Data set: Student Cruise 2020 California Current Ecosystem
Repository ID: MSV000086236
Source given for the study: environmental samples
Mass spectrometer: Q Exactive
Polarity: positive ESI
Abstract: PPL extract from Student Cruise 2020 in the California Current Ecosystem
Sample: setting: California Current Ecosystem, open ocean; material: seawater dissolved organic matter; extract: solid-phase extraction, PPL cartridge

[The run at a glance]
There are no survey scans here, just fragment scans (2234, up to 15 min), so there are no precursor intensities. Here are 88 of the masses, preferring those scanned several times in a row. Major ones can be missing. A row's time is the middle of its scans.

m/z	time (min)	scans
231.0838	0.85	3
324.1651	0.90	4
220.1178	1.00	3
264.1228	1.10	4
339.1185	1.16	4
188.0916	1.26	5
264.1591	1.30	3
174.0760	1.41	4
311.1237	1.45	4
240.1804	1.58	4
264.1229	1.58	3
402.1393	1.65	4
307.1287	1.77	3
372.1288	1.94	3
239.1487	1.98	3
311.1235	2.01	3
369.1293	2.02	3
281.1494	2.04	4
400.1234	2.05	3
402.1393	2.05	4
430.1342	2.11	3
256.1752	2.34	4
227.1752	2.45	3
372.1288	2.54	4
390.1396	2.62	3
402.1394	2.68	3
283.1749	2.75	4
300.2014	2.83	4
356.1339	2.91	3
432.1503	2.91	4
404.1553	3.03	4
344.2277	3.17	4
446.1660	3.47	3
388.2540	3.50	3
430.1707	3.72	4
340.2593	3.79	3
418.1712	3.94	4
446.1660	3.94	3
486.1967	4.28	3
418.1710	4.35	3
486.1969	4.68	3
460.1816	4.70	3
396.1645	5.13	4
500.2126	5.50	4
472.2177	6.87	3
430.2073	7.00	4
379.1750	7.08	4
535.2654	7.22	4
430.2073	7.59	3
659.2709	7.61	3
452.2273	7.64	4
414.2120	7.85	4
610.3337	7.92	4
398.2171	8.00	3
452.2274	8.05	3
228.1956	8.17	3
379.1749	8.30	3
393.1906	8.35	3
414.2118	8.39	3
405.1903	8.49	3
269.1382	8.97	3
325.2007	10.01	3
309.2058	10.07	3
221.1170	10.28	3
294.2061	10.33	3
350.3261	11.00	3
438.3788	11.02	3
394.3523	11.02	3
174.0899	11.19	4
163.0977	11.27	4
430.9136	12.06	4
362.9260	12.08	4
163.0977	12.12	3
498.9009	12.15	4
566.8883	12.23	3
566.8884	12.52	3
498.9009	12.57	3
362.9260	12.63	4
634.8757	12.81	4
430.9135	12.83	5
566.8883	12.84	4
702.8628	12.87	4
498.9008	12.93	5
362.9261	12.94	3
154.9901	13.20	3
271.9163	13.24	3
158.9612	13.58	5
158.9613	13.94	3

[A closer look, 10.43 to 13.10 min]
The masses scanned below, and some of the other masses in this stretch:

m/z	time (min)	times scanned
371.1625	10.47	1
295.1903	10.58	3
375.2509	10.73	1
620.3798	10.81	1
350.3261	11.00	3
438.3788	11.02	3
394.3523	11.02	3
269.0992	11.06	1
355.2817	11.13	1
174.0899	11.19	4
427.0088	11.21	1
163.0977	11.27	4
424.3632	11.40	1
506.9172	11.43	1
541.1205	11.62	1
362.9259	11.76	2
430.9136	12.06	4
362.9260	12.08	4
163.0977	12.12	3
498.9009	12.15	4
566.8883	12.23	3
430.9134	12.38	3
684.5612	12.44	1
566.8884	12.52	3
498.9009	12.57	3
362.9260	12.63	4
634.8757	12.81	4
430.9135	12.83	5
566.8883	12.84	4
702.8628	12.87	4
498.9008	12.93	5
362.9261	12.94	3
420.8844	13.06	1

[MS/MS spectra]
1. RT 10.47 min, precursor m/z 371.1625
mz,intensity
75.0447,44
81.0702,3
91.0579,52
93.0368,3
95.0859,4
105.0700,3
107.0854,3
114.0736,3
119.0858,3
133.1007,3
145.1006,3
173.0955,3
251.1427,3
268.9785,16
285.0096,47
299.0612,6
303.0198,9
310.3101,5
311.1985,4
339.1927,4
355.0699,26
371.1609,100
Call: Likely siloxane background ion.

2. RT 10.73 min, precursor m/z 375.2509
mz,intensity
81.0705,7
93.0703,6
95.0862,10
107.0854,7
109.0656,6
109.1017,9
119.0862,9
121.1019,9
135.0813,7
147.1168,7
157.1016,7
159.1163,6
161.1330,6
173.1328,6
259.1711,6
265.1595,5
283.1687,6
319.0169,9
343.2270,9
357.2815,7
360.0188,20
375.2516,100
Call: Ion formula probably C21H36NaO4+. Another ion of the same compound would help confirm this.
Peak assignments: 81.0705 C6H9+ | 93.0703 C7H9+ | 95.0862 C7H11+ | 107.0854 C8H11+ | 109.0656 C7H9O+ | 109.1017 C8H13+ | 119.0862 C9H11+ | 121.1019 C9H13+ | 135.0813 C9H11O+ | 147.1168 C11H15+ | 157.1016 C12H13+ | 161.1330 C12H17+ | 173.1328 C13H17+ | 375.2516 precursor

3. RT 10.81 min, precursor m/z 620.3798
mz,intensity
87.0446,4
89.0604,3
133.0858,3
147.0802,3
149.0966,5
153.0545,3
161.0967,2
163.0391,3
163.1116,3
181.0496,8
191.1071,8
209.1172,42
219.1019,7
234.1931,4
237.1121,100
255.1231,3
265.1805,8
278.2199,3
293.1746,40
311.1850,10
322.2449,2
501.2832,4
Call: Ion formula probably C34H54NO9+.
Peak assignments: 87.0446 C4H7O2+ | 149.0966 C10H13O+ | 181.0496 C9H9O4+ | 191.1071 C12H15O2+ | 209.1172 C12H17O3+ | 219.1019 C13H15O3+ | 237.1121 C13H17O4+ | 265.1805 C16H25O3+

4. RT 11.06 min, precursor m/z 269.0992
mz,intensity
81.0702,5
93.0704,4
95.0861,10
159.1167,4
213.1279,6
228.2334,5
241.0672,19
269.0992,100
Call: Small ions: 95.0861 C7H11+, 93.0704 C7H9+, 81.0702 C6H9+.

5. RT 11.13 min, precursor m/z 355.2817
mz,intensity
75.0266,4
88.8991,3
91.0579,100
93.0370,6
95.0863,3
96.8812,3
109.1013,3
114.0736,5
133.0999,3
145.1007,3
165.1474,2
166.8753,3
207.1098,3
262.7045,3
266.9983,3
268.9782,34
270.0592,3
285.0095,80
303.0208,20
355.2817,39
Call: The ion is C19H40NaO4+. Another ion of the same compound would help confirm this. Much of the strong signal is not assigned to this ion.

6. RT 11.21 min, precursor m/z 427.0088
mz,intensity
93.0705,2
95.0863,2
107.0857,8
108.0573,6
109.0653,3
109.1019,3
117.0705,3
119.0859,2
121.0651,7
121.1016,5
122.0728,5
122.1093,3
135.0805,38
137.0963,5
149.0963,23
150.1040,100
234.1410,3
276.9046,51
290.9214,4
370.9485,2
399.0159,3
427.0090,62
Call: Small ions: 149.0963 C10H13O+, 135.0805 C9H11O+, 121.0651 C8H9O+, 107.0857 C8H11+.

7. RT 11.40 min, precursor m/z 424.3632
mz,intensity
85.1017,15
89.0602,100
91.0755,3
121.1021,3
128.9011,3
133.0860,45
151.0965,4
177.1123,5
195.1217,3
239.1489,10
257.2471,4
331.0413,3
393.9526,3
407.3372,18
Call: [M+NH4]+ of C22H46O6; probably Laureth-5, CCCCCCCCCCCCOCCOCCOCCOCCOCCO or a near isomer. Class: Organooxygen compounds.
Peak assignments: 85.1017 C6H13+ | 239.1489 C10H23O6+ | 407.3372 C22H47O6+ loss of NH3

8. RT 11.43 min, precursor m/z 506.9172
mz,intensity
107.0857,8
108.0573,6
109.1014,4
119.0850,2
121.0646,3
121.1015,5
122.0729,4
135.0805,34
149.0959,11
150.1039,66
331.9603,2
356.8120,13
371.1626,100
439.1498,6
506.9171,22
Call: Small ions: 135.0805 C9H11O+, 107.0857 C8H11+.

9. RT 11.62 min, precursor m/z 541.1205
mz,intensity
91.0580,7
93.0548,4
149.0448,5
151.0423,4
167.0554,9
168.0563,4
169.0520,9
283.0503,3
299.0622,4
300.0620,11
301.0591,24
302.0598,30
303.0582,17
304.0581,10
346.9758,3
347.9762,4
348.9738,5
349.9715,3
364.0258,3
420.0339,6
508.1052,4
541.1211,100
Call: Small ions: 149.0448 C5H9O5+, 93.0548 C3H9O3+. Tentative formulas, best first: C25H25N4O6S2+, score 0.08.

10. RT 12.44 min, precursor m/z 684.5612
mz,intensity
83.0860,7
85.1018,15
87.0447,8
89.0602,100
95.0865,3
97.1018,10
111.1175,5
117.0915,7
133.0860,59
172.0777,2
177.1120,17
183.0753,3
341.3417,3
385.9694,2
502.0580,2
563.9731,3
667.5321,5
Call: [M+NH4]+ of C36H74O10; probably CCCCCCCCCCCCCCCCCCOCCOCCOCCOCCOCCOCCOCCOCCOCCO or a near isomer. Class: Organooxygen compounds.
Peak assignments: 83.0860 C6H11+ | 85.1018 C6H13+ | 87.0447 C4H7O2+ | 97.1018 C7H13+ | 111.1175 C8H15+ | 117.0915 C6H13O2+

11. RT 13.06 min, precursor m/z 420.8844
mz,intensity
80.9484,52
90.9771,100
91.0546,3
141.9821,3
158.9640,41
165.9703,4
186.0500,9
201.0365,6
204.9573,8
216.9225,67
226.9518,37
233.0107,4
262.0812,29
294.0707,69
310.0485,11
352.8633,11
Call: Reads as salt cluster ion (C5H5O10ClNa7+).

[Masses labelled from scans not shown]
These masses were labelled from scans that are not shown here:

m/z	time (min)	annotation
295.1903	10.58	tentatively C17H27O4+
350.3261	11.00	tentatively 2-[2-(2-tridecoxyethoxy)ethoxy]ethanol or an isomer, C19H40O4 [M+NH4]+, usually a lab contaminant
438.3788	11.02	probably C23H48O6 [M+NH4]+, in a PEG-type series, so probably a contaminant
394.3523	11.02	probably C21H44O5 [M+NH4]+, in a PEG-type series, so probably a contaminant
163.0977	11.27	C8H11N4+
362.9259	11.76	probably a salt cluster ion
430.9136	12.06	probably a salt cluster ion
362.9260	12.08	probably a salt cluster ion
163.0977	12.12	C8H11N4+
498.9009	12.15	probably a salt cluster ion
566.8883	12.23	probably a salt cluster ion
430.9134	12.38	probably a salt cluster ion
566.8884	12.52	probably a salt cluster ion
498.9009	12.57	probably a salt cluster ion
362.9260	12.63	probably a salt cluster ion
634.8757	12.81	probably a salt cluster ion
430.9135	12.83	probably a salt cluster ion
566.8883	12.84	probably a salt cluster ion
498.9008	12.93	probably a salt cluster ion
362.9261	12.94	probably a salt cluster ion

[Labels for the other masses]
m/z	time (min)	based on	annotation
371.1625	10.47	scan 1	probably a siloxane background ion
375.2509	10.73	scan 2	tentatively C21H36NaO4+
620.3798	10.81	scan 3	tentatively C34H54NO9+
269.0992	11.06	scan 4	not assigned
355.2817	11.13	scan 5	probably C19H40NaO4+ (the spectrum may be mixed)
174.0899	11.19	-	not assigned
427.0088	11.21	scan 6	not assigned
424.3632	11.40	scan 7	likely Laureth-5 or an isomer, C22H46O6 [M+NH4]+, usually a lab contaminant
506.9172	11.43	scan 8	not assigned
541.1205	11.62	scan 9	not assigned
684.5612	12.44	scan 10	likely CCCCCCCCCCCCCCCCCCOCCOCCOCCOCCOCCOCCOCCOCCOCCO or an isomer, C36H74O10 [M+NH4]+, usually a lab contaminant
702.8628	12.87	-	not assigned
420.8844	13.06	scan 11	probably a salt cluster ion